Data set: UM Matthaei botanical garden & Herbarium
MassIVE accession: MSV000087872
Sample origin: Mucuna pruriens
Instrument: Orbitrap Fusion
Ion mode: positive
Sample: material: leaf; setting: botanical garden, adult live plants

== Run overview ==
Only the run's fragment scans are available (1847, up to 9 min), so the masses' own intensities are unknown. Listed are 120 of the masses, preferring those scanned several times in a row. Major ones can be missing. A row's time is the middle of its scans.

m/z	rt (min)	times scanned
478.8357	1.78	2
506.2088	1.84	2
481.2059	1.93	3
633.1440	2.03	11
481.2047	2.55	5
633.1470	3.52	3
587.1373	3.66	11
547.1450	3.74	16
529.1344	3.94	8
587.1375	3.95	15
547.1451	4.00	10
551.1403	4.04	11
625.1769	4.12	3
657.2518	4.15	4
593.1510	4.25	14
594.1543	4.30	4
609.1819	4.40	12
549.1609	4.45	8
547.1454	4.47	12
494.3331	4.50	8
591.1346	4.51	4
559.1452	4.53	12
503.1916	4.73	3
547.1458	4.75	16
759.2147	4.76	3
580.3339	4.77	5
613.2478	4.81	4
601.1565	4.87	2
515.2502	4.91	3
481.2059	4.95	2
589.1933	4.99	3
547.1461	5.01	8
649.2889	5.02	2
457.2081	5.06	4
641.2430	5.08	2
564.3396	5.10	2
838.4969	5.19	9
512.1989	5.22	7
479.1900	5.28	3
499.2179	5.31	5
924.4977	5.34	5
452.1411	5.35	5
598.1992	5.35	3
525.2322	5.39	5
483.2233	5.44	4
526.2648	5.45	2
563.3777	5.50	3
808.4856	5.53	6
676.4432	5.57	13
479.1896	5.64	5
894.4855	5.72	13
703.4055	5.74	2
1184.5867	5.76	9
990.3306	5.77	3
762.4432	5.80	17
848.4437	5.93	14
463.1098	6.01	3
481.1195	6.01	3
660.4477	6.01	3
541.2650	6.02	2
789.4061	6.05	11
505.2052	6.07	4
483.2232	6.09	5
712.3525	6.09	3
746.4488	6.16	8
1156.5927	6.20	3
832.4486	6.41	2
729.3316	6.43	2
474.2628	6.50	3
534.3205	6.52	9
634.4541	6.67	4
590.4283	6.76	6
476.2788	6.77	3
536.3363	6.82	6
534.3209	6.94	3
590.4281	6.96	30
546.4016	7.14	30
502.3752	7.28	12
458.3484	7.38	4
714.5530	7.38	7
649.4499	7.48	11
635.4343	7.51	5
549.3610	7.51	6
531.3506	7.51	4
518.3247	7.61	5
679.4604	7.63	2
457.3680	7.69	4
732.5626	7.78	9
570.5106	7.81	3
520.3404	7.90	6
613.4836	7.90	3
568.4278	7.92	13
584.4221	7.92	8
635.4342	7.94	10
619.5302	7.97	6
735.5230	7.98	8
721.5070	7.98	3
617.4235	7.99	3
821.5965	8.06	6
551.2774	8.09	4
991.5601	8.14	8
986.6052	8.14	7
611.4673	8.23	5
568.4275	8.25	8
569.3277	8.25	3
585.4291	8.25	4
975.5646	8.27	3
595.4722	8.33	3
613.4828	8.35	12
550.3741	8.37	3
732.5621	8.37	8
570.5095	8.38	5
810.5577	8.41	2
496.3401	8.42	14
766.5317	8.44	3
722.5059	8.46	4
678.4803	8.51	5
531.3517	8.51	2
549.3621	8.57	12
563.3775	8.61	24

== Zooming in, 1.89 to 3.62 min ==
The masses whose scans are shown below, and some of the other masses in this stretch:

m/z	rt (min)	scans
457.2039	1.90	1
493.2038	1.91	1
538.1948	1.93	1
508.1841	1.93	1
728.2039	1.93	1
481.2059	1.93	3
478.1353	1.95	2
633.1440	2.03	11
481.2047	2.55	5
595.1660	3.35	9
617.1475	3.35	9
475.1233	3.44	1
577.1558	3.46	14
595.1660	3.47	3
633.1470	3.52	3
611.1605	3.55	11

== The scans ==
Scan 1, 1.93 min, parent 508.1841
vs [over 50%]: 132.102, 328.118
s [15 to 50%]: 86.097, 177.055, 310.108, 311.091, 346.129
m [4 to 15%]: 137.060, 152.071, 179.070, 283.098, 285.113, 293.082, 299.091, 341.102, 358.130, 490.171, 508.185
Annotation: Tentative composition C24H30NO11+. This scan alone may not settle the call. (p = 0.72).
Peak formulas, by exact mass: m/z 86.097 C5H12N+ | m/z 132.102 C6H14NO2+ | m/z 137.060 C8H9O2+ | m/z 152.071 C8H10NO2+ | m/z 177.055 C10H9O3+ | m/z 179.070 C10H11O3+ | m/z 283.098 C17H15O4+ | m/z 285.113 C17H17O4+ | m/z 299.091 C17H15O5+ | m/z 310.108 C18H16NO4+ | m/z 311.091 C18H15O5+ | m/z 328.118 C18H18NO5+ | m/z 341.102 C19H17O6+ | m/z 346.129 C18H20NO6+ | m/z 358.130 C19H20NO6+ | m/z 490.171 C24H28NO10+ (H2O lost) | m/z 508.185 C24H30NO11+ precursor

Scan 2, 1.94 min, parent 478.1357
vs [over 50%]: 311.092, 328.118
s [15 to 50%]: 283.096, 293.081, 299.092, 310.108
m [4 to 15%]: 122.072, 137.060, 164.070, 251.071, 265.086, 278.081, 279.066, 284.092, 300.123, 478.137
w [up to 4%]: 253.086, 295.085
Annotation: Ranked ion formulas (unconfirmed): C22H24NO11+, score 0.69. If right, neutral C22H20O11, [M+NH4]+. Assuming C22H24NO11+: assigned product ions: 328.118 C18H18NO5+, 311.092 C18H15O5+, 310.108 C18H16NO4+, 300.123 C17H18NO4+, 299.092 C17H15O5+, 293.081 C18H13O4+, 284.092 C16H14NO4+, 283.096 C17H15O4+, 279.066 C17H11O4+, 278.081 C17H12NO3+, 265.086 C17H13O3+, 251.071 C16H11O3+, 164.070 C9H10NO2+, 137.060 C8H9O2+. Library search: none.

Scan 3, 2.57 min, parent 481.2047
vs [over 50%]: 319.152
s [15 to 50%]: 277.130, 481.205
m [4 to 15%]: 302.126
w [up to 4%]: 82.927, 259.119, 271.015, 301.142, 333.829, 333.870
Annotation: Losses from the precursor: C6H10O5 to 319.152. Formula: undetermined. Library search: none.

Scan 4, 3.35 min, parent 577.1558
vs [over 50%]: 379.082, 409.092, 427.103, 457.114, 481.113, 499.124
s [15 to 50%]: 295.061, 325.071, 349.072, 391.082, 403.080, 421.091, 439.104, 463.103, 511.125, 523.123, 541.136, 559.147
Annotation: The ion is C27H29O14+. (p = 1.00).
Peak formulas, by exact mass: m/z 295.061 C17H11O5+ | m/z 325.071 C18H13O6+ | m/z 349.072 C20H13O6+ | m/z 379.082 C21H15O7+ | m/z 409.092 C22H17O8+ | m/z 427.103 C22H19O9+ | m/z 439.104 C23H19O9+ | m/z 457.114 C23H21O10+ | m/z 463.103 C25H19O9+ | m/z 481.113 C25H21O10+ | m/z 499.124 C25H23O11+ (C2H6O3 lost) | m/z 511.125 C26H23O11+ | m/z 523.123 C27H23O11+ (3 H2O lost) | m/z 541.136 C27H25O12+ (2 H2O lost) | m/z 559.147 C27H27O13+ (H2O lost)

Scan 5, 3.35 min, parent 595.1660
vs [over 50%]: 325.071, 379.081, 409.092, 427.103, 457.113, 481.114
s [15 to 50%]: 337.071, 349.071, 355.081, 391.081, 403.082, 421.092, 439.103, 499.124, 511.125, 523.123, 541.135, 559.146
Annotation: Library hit: Vicenin 2; C27H30O15; [M+H]+; c1(-c2cc(=O)c3c(O)c(C4OC(CO)C(O)C(O)C4O)c(O)c(C4OC(CO)C(O)C(O)C4O)c3o2)ccc(O)cc1. Class: Phenylpropanoids and polyketides / Flavonoids.
Peak formulas, by exact mass: m/z 325.071 C18H13O6+ | m/z 337.071 C19H13O6+ | m/z 355.081 C19H15O7+ | m/z 427.103 C22H19O9+ | m/z 457.113 C23H21O10+ | m/z 481.114 C25H21O10+ | m/z 499.124 C25H23O11+ | m/z 511.125 C26H23O11+ | m/z 523.123 C27H23O11+ | m/z 541.135 C27H25O12+ (3 H2O lost) | m/z 559.146 C27H27O13+ (2 H2O lost)

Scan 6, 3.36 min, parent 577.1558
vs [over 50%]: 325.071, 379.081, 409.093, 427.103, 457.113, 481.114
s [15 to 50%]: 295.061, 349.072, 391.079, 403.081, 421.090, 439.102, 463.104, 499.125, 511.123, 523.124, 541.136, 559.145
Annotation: The ion is C27H29O14+. (p = 1.00).
Peak formulas, by exact mass: m/z 295.061 C17H11O5+ | m/z 325.071 C18H13O6+ | m/z 349.072 C20H13O6+ | m/z 379.081 C21H15O7+ | m/z 409.093 C22H17O8+ | m/z 427.103 C22H19O9+ | m/z 439.102 C23H19O9+ | m/z 457.113 C23H21O10+ | m/z 463.104 C25H19O9+ | m/z 481.114 C25H21O10+ | m/z 499.125 C25H23O11+ (C2H6O3 lost) | m/z 511.123 C26H23O11+ | m/z 523.124 C27H23O11+ (3 H2O lost) | m/z 541.136 C27H25O12+ (2 H2O lost) | m/z 559.145 C27H27O13+ (H2O lost)

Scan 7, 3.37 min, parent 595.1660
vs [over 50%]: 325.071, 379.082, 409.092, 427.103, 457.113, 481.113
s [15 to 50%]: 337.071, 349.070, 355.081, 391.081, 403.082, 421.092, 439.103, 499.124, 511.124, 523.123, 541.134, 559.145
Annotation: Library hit: Vicenin 2; C27H30O15; [M+H]+; c1cc(-c2cc(=O)c3c(O)c(C4OC(CO)C(O)C(O)C4O)c(O)c(C4OC(CO)C(O)C(O)C4O)c3o2)ccc1O. Class: Phenylpropanoids and polyketides / Flavonoids.
Peak formulas, by exact mass: m/z 325.071 C18H13O6+ | m/z 337.071 C19H13O6+ | m/z 355.081 C19H15O7+ | m/z 427.103 C22H19O9+ | m/z 457.113 C23H21O10+ | m/z 481.113 C25H21O10+ | m/z 499.124 C25H23O11+ | m/z 511.124 C26H23O11+ | m/z 523.123 C27H23O11+ | m/z 541.134 C27H25O12+ (3 H2O lost) | m/z 559.145 C27H27O13+ (2 H2O lost)

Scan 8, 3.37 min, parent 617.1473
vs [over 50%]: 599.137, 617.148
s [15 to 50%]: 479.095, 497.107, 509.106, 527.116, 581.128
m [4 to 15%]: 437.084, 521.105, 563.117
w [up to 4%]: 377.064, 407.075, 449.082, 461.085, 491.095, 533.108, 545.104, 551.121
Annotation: The ion is C27H30NaO15+. (p = 1.00). Class: Flavonoids.
Peak formulas, by exact mass: m/z 437.084 C21H18NaO9+ | m/z 479.095 C23H20NaO10+ | m/z 497.107 C23H22NaO11+ | m/z 509.106 C24H22NaO11+ | m/z 527.116 C24H24NaO12+ (C3H6O3 lost) | m/z 599.137 C27H28NaO14+ (H2O lost) | m/z 617.148 C27H30NaO15+ precursor

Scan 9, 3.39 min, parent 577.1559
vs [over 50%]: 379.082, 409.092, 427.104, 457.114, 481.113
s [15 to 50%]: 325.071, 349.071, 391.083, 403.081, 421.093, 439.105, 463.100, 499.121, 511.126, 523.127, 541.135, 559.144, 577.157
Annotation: The ion is C27H29O14+. (p = 1.00).
Candidates for C27H30O15 [M+H-H2O]+, with the chance of each: 0.20 Vicenin 2, O=c1cc(-c2ccc(O)cc2)oc2c(C3OC(CO)C(O)C(O)C3O)c(O)c(C3OC(CO)C(O)C(O)C3O)c(O)c12 | 0.06 O=c1c(-c2ccc(O)cc2)coc2c(C3OC(CO)C(O)C(O)C3O)c(O)c(C3OC(CO)C(O)C(O)C3O)c(O)c12 | 0.74 other
Peak formulas, by exact mass: m/z 325.071 C18H13O6+ | m/z 349.071 C20H13O6+ | m/z 379.082 C21H15O7+ | m/z 409.092 C22H17O8+ | m/z 427.104 C22H19O9+ | m/z 439.105 C23H19O9+ | m/z 457.114 C23H21O10+ | m/z 481.113 C25H21O10+ | m/z 511.126 C26H23O11+ | m/z 541.135 C27H25O12+ (2 H2O lost) | m/z 559.144 C27H27O13+ (H2O lost) | m/z 577.157 C27H29O14+ precursor

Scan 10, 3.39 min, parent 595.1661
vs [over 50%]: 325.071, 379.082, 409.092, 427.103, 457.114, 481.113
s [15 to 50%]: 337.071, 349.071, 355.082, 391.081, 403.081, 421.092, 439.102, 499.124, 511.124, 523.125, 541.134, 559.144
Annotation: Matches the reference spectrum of Vicenin 2. Formula C27H30O15, ion [M+H]+, structure O=c1cc(-c2ccc(O)cc2)oc2c(C3OC(CO)C(O)C(O)C3O)c(O)c(C3OC(CO)C(O)C(O)C3O)c(O)c12.
Peak formulas, by exact mass: m/z 325.071 C18H13O6+ | m/z 337.071 C19H13O6+ | m/z 355.082 C19H15O7+ | m/z 427.103 C22H19O9+ | m/z 457.114 C23H21O10+ | m/z 481.113 C25H21O10+ | m/z 499.124 C25H23O11+ | m/z 511.124 C26H23O11+ | m/z 523.125 C27H23O11+ | m/z 541.134 C27H25O12+ (3 H2O lost) | m/z 559.144 C27H27O13+ (2 H2O lost)

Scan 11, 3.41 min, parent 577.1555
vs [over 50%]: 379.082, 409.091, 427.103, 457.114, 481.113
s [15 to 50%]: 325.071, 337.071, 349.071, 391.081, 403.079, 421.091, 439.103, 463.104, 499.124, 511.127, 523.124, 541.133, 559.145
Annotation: The ion is C27H29O14+. (p = 1.00).
Peak formulas, by exact mass: m/z 325.071 C18H13O6+ | m/z 337.071 C19H13O6+ | m/z 349.071 C20H13O6+ | m/z 379.082 C21H15O7+ | m/z 409.091 C22H17O8+ | m/z 427.103 C22H19O9+ | m/z 439.103 C23H19O9+ | m/z 457.114 C23H21O10+ | m/z 463.104 C25H19O9+ | m/z 481.113 C25H21O10+ | m/z 499.124 C25H23O11+ (C2H6O3 lost) | m/z 523.124 C27H23O11+ (3 H2O lost) | m/z 541.133 C27H25O12+ (2 H2O lost) | m/z 559.145 C27H27O13+ (H2O lost)

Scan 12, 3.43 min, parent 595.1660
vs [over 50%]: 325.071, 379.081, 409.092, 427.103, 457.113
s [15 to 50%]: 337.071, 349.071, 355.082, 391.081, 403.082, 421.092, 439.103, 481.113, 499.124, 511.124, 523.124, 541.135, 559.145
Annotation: Level 2: Vicenin 2 | C27H30O15 | [M+H]+ | O=c1cc(-c2ccc(O)cc2)oc2c(C3OC(CO)C(O)C(O)C3O)c(O)c(C3OC(CO)C(O)C(O)C3O)c(O)c12 No standard was run, so an isomer is possible. Compound class: Phenylpropanoids and polyketides > Flavonoids.
Peak formulas, by exact mass: m/z 325.071 C18H13O6+ | m/z 337.071 C19H13O6+ | m/z 355.082 C19H15O7+ | m/z 427.103 C22H19O9+ | m/z 457.113 C23H21O10+ | m/z 481.113 C25H21O10+ | m/z 499.124 C25H23O11+ | m/z 511.124 C26H23O11+ | m/z 523.124 C27H23O11+ | m/z 541.135 C27H25O12+ (3 H2O lost) | m/z 559.145 C27H27O13+ (2 H2O lost)

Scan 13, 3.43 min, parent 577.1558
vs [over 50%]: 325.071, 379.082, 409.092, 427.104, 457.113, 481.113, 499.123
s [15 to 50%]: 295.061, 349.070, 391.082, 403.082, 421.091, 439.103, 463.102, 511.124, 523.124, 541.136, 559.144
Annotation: The ion is C27H29O14+. (p = 1.00).
Peak formulas, by exact mass: m/z 295.061 C17H11O5+ | m/z 325.071 C18H13O6+ | m/z 349.070 C20H13O6+ | m/z 379.082 C21H15O7+ | m/z 409.092 C22H17O8+ | m/z 427.104 C22H19O9+ | m/z 439.103 C23H19O9+ | m/z 457.113 C23H21O10+ | m/z 463.102 C25H19O9+ | m/z 481.113 C25H21O10+ | m/z 499.123 C25H23O11+ (C2H6O3 lost) | m/z 511.124 C26H23O11+ | m/z 523.124 C27H23O11+ (3 H2O lost) | m/z 541.136 C27H25O12+ (2 H2O lost) | m/z 559.144 C27H27O13+ (H2O lost)

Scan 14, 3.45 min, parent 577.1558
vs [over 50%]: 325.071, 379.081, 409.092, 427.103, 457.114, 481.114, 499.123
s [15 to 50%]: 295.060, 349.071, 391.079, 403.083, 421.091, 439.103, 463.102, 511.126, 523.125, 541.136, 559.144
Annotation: The ion is C27H29O14+. (p = 1.00).
Candidates for C27H30O15 [M+H-H2O]+, with the chance of each: 0.20 Vicenin 2, O=c1cc(-c2ccc(O)cc2)oc2c(C3OC(CO)C(O)C(O)C3O)c(O)c(C3OC(CO)C(O)C(O)C3O)c(O)c12 | 0.06 O=c1c(-c2ccc(O)cc2)coc2c(C3OC(CO)C(O)C(O)C3O)c(O)c(C3OC(CO)C(O)C(O)C3O)c(O)c12 | 0.74 other
Peak formulas, by exact mass: m/z 295.060 C17H11O5+ | m/z 325.071 C18H13O6+ | m/z 349.071 C20H13O6+ | m/z 379.081 C21H15O7+ | m/z 409.092 C22H17O8+ | m/z 427.103 C22H19O9+ | m/z 439.103 C23H19O9+ | m/z 457.114 C23H21O10+ | m/z 463.102 C25H19O9+ | m/z 481.114 C25H21O10+ | m/z 499.123 C25H23O11+ (C2H6O3 lost) | m/z 511.126 C26H23O11+ | m/z 523.125 C27H23O11+ (3 H2O lost) | m/z 541.136 C27H25O12+ (2 H2O lost) | m/z 559.144 C27H27O13+ (H2O lost)

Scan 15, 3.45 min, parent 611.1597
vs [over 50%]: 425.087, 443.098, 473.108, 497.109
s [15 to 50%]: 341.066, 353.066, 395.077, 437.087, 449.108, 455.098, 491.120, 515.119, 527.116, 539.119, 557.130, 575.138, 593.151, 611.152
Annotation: The ion is C27H31O16+. (p = 1.00).
Peak formulas, by exact mass: m/z 341.066 C18H13O7+ | m/z 353.066 C19H13O7+ | m/z 443.098 C22H19O10+ | m/z 449.108 C21H21O11+ | m/z 473.108 C23H21O11+ | m/z 491.120 C23H23O12+ | m/z 497.109 C25H21O11+ | m/z 515.119 C25H23O12+ | m/z 539.119 C27H23O12+ | m/z 557.130 C27H25O13+ (3 H2O lost) | m/z 575.138 C27H27O14+ (2 H2O lost) | m/z 593.151 C27H29O15+ (H2O lost)

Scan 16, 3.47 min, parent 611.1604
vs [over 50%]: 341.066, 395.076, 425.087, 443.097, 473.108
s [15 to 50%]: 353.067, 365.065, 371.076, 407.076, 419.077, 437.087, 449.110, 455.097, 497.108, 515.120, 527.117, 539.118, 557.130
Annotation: The ion is C27H31O16+. (p = 1.00).
Peak formulas, by exact mass: m/z 341.066 C18H13O7+ | m/z 353.067 C19H13O7+ | m/z 371.076 C19H15O8+ | m/z 443.097 C22H19O10+ | m/z 449.110 C21H21O11+ | m/z 473.108 C23H21O11+ | m/z 497.108 C25H21O11+ | m/z 515.120 C25H23O12+ | m/z 539.118 C27H23O12+ | m/z 557.130 C27H25O13+ (3 H2O lost)

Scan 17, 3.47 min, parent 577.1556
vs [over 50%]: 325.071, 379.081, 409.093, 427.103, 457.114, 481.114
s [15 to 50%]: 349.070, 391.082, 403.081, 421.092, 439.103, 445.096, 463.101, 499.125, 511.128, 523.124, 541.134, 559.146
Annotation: The ion is C27H29O14+. (p = 1.00).
Peak formulas, by exact mass: m/z 325.071 C18H13O6+ | m/z 349.070 C20H13O6+ | m/z 379.081 C21H15O7+ | m/z 409.093 C22H17O8+ | m/z 427.103 C22H19O9+ | m/z 439.103 C23H19O9+ | m/z 457.114 C23H21O10+ | m/z 463.101 C25H19O9+ | m/z 481.114 C25H21O10+ | m/z 499.125 C25H23O11+ (C2H6O3 lost) | m/z 523.124 C27H23O11+ (3 H2O lost) | m/z 541.134 C27H25O12+ (2 H2O lost) | m/z 559.146 C27H27O13+ (H2O lost)

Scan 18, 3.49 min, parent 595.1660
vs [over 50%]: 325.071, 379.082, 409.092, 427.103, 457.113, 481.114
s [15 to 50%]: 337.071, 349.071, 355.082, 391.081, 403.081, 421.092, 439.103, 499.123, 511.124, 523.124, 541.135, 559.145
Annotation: [M+H]+ of Vicenin 2 (C27H30O15); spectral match. O=c1cc(-c2ccc(O)cc2)oc2c(C3OC(CO)C(O)C(O)C3O)c(O)c(C3OC(CO)C(O)C(O)C3O)c(O)c12. Class: Phenylpropanoids and polyketides > Flavonoids.
Peak formulas, by exact mass: m/z 325.071 C18H13O6+ | m/z 337.071 C19H13O6+ | m/z 355.082 C19H15O7+ | m/z 427.103 C22H19O9+ | m/z 457.113 C23H21O10+ | m/z 481.114 C25H21O10+ | m/z 499.123 C25H23O11+ | m/z 511.124 C26H23O11+ | m/z 523.124 C27H23O11+ | m/z 541.135 C27H25O12+ (3 H2O lost) | m/z 559.145 C27H27O13+ (2 H2O lost)

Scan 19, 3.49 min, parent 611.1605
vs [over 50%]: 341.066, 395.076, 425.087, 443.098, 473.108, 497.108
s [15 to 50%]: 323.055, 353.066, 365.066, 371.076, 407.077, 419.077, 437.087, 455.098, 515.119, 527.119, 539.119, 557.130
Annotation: The ion is C27H31O16+. (p = 1.00).
Peak formulas, by exact mass: m/z 323.055 C18H11O6+ | m/z 341.066 C18H13O7+ | m/z 353.066 C19H13O7+ | m/z 371.076 C19H15O8+ | m/z 443.098 C22H19O10+ | m/z 473.108 C23H21O11+ | m/z 497.108 C25H21O11+ | m/z 515.119 C25H23O12+ | m/z 527.119 C26H23O12+ | m/z 539.119 C27H23O12+ | m/z 557.130 C27H25O13+ (3 H2O lost)

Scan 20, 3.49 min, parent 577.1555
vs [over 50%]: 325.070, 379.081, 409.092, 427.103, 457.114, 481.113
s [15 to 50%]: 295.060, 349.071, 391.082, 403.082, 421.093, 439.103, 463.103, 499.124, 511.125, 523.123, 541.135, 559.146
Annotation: The ion is C27H29O14+. (p = 1.00).
Peak formulas, by exact mass: m/z 295.060 C17H11O5+ | m/z 325.070 C18H13O6+ | m/z 349.071 C20H13O6+ | m/z 379.081 C21H15O7+ | m/z 409.092 C22H17O8+ | m/z 427.103 C22H19O9+ | m/z 439.103 C23H19O9+ | m/z 457.114 C23H21O10+ | m/z 463.103 C25H19O9+ | m/z 481.113 C25H21O10+ | m/z 499.124 C25H23O11+ (C2H6O3 lost) | m/z 511.125 C26H23O11+ | m/z 523.123 C27H23O11+ (3 H2O lost) | m/z 541.135 C27H25O12+ (2 H2O lost) | m/z 559.146 C27H27O13+ (H2O lost)

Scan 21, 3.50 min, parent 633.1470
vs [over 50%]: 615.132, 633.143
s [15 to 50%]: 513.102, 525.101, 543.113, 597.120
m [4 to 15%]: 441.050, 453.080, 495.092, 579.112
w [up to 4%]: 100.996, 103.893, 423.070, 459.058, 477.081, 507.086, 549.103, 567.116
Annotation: Level 4: C32H19F2N8O5+.
Peak formulas, by exact mass: m/z 597.120 C32H16FN7O5+• | m/z 615.132 C32H17F2N8O4+ (H2O lost) | m/z 633.143 C32H19F2N8O5+ precursor

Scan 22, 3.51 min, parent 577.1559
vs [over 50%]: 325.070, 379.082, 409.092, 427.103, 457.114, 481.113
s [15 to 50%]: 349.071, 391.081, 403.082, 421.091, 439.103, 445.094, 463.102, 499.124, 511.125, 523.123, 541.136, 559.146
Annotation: The ion is C27H29O14+. (p = 1.00).
Peak formulas, by exact mass: m/z 325.070 C18H13O6+ | m/z 349.071 C20H13O6+ | m/z 379.082 C21H15O7+ | m/z 409.092 C22H17O8+ | m/z 427.103 C22H19O9+ | m/z 439.103 C23H19O9+ | m/z 445.094 C25H17O8+ | m/z 457.114 C23H21O10+ | m/z 463.102 C25H19O9+ | m/z 481.113 C25H21O10+ | m/z 499.124 C25H23O11+ (C2H6O3 lost) | m/z 511.125 C26H23O11+ | m/z 523.123 C27H23O11+ (3 H2O lost) | m/z 541.136 C27H25O12+ (2 H2O lost) | m/z 559.146 C27H27O13+ (H2O lost)

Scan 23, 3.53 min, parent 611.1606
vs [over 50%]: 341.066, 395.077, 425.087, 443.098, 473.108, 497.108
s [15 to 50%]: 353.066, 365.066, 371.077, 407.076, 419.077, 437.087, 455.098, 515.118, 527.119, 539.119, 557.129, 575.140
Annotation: The ion is C27H31O16+. (p = 1.00).
Peak formulas, by exact mass: m/z 341.066 C18H13O7+ | m/z 353.066 C19H13O7+ | m/z 371.077 C19H15O8+ | m/z 443.098 C22H19O10+ | m/z 473.108 C23H21O11+ | m/z 497.108 C25H21O11+ | m/z 515.118 C25H23O12+ | m/z 527.119 C26H23O12+ | m/z 539.119 C27H23O12+ | m/z 557.129 C27H25O13+ (3 H2O lost) | m/z 575.140 C27H27O14+ (2 H2O lost)

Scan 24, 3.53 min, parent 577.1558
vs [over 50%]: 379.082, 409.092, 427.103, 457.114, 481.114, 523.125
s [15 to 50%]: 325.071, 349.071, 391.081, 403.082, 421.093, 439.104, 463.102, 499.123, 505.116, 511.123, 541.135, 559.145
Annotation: The ion is C27H29O14+. (p = 1.00).
Peak formulas, by exact mass: m/z 325.071 C18H13O6+ | m/z 349.071 C20H13O6+ | m/z 379.082 C21H15O7+ | m/z 409.092 C22H17O8+ | m/z 427.103 C22H19O9+ | m/z 439.104 C23H19O9+ | m/z 457.114 C23H21O10+ | m/z 463.102 C25H19O9+ | m/z 481.114 C25H21O10+ | m/z 499.123 C25H23O11+ (C2H6O3 lost) | m/z 511.123 C26H23O11+ | m/z 523.125 C27H23O11+ (3 H2O lost) | m/z 541.135 C27H25O12+ (2 H2O lost) | m/z 559.145 C27H27O13+ (H2O lost)

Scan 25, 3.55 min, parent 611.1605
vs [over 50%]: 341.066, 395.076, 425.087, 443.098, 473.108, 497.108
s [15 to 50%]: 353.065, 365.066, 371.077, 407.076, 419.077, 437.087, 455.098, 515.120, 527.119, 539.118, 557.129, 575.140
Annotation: The ion is C27H31O16+. (p = 1.00).
Peak formulas, by exact mass: m/z 341.066 C18H13O7+ | m/z 353.065 C19H13O7+ | m/z 371.077 C19H15O8+ | m/z 443.098 C22H19O10+ | m/z 473.108 C23H21O11+ | m/z 497.108 C25H21O11+ | m/z 515.120 C25H23O12+ | m/z 527.119 C26H23O12+ | m/z 539.118 C27H23O12+ | m/z 557.129 C27H25O13+ (3 H2O lost) | m/z 575.140 C27H27O14+ (2 H2O lost)

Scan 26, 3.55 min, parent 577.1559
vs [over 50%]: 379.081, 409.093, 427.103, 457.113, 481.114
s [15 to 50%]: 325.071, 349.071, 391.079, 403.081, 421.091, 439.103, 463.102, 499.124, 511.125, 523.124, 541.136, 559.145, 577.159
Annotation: The ion is C27H29O14+. (p = 1.00).
Candidates for C27H30O15 [M+H-H2O]+, with the chance of each: 0.20 Vicenin 2, O=c1cc(-c2ccc(O)cc2)oc2c(C3OC(CO)C(O)C(O)C3O)c(O)c(C3OC(CO)C(O)C(O)C3O)c(O)c12 | 0.06 O=c1c(-c2ccc(O)cc2)coc2c(C3OC(CO)C(O)C(O)C3O)c(O)c(C3OC(CO)C(O)C(O)C3O)c(O)c12 | 0.74 other
Peak formulas, by exact mass: m/z 325.071 C18H13O6+ | m/z 349.071 C20H13O6+ | m/z 379.081 C21H15O7+ | m/z 409.093 C22H17O8+ | m/z 427.103 C22H19O9+ | m/z 439.103 C23H19O9+ | m/z 457.113 C23H21O10+ | m/z 463.102 C25H19O9+ | m/z 481.114 C25H21O10+ | m/z 499.124 C25H23O11+ (C2H6O3 lost) | m/z 511.125 C26H23O11+ | m/z 523.124 C27H23O11+ (3 H2O lost) | m/z 541.136 C27H25O12+ (2 H2O lost) | m/z 559.145 C27H27O13+ (H2O lost) | m/z 577.159 C27H29O14+ precursor

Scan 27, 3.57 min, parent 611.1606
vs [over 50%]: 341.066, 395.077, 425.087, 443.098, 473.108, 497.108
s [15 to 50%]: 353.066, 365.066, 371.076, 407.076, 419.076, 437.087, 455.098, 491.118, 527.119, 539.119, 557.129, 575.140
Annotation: The ion is C27H31O16+. (p = 1.00).
Peak formulas, by exact mass: m/z 341.066 C18H13O7+ | m/z 353.066 C19H13O7+ | m/z 371.076 C19H15O8+ | m/z 443.098 C22H19O10+ | m/z 473.108 C23H21O11+ | m/z 491.118 C23H23O12+ | m/z 497.108 C25H21O11+ | m/z 527.119 C26H23O12+ | m/z 539.119 C27H23O12+ | m/z 557.129 C27H25O13+ (3 H2O lost) | m/z 575.140 C27H27O14+ (2 H2O lost)

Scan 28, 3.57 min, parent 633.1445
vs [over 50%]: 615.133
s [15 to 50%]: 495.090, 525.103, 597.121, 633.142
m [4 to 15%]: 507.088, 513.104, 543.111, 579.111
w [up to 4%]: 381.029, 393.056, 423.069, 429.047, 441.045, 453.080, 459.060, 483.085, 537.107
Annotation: Luteolin 6-C-glucoside 8-C-arabinoside, O=c1cc(-c2ccc(O)c(O)c2)oc2c(C3OC(CO)C(O)C(O)C3O)c(O)c(C3OC(CO)C(O)C(O)C3O)c(O)c12 or a close isomer (C27H30O16, [M+Na]+). (p = 0.90). Class: Flavonoids.
Candidates for C27H30O16 [M+Na]+, with the chance of each: 0.29 Luteolin 6-C-glucoside 8-C-arabinoside, O=c1cc(-c2ccc(O)c(O)c2)oc2c(C3OC(CO)C(O)C(O)C3O)c(O)c(C3OC(CO)C(O)C(O)C3O)c(O)c12 | 0.71 other
Peak formulas, by exact mass: m/z 495.090 C23H20NaO11+ | m/z 513.104 C25H21O12+ | m/z 543.111 C24H24NaO13+ (C3H6O3 lost) | m/z 615.133 C27H28NaO15+ (H2O lost) | m/z 633.142 C27H30NaO16+ precursor

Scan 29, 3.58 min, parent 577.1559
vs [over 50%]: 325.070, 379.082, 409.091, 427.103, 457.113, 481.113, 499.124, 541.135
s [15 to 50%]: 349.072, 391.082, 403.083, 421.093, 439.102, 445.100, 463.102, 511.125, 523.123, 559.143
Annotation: The ion is C27H29O14+. (p = 1.00).
Candidates for C27H30O15 [M+H-H2O]+, with the chance of each: 0.20 Vicenin 2, O=c1cc(-c2ccc(O)cc2)oc2c(C3OC(CO)C(O)C(O)C3O)c(O)c(C3OC(CO)C(O)C(O)C3O)c(O)c12 | 0.06 O=c1c(-c2ccc(O)cc2)coc2c(C3OC(CO)C(O)C(O)C3O)c(O)c(C3OC(CO)C(O)C(O)C3O)c(O)c12 | 0.74 other
Peak formulas, by exact mass: m/z 325.070 C18H13O6+ | m/z 349.072 C20H13O6+ | m/z 379.082 C21H15O7+ | m/z 427.103 C22H19O9+ | m/z 439.102 C23H19O9+ | m/z 445.100 C18H21O13+ | m/z 457.113 C23H21O10+ | m/z 463.102 C25H19O9+ | m/z 481.113 C25H21O10+ | m/z 499.124 C25H23O11+ (C2H6O3 lost) | m/z 511.125 C26H23O11+ | m/z 523.123 C27H23O11+ (3 H2O lost) | m/z 541.135 C27H25O12+ (2 H2O lost) | m/z 559.143 C27H27O13+ (H2O lost)

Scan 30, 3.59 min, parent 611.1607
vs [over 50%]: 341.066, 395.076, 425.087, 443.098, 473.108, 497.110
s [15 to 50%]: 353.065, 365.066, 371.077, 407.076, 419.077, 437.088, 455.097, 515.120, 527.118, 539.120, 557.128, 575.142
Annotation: The ion is C27H31O16+. (p = 1.00).
Peak formulas, by exact mass: m/z 341.066 C18H13O7+ | m/z 353.065 C19H13O7+ | m/z 371.077 C19H15O8+ | m/z 443.098 C22H19O10+ | m/z 473.108 C23H21O11+ | m/z 497.110 C25H21O11+ | m/z 515.120 C25H23O12+ | m/z 527.118 C26H23O12+ | m/z 539.120 C27H23O12+ | m/z 557.128 C27H25O13+ (3 H2O lost) | m/z 575.142 C27H27O14+ (2 H2O lost)

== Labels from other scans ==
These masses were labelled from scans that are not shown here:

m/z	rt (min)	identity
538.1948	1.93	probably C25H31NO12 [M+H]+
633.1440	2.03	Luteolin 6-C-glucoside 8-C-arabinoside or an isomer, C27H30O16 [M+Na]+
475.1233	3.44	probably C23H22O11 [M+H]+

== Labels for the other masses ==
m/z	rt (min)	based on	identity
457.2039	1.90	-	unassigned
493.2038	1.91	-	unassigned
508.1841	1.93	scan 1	tentatively C24H30NO11+
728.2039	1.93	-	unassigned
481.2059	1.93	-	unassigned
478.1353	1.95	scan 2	unassigned
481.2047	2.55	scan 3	unassigned
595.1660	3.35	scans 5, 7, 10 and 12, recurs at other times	putatively Vicenin 2, C27H30O15 [M+H]+ (perhaps background, or a peak's tail)
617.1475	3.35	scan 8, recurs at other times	C27H30NaO15+ (perhaps background, or a peak's tail)
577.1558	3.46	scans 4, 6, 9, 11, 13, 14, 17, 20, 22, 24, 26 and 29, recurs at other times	C27H29O14+ (perhaps background, or a peak's tail)
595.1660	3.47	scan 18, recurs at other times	putatively Vicenin 2, C27H30O15 [M+H]+ (perhaps background, or a peak's tail)
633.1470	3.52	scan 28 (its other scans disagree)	Luteolin 6-C-glucoside 8-C-arabinoside or an isomer, C27H30O16 [M+Na]+
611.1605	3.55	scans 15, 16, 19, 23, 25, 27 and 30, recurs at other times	C27H31O16+ (perhaps background, or a peak's tail)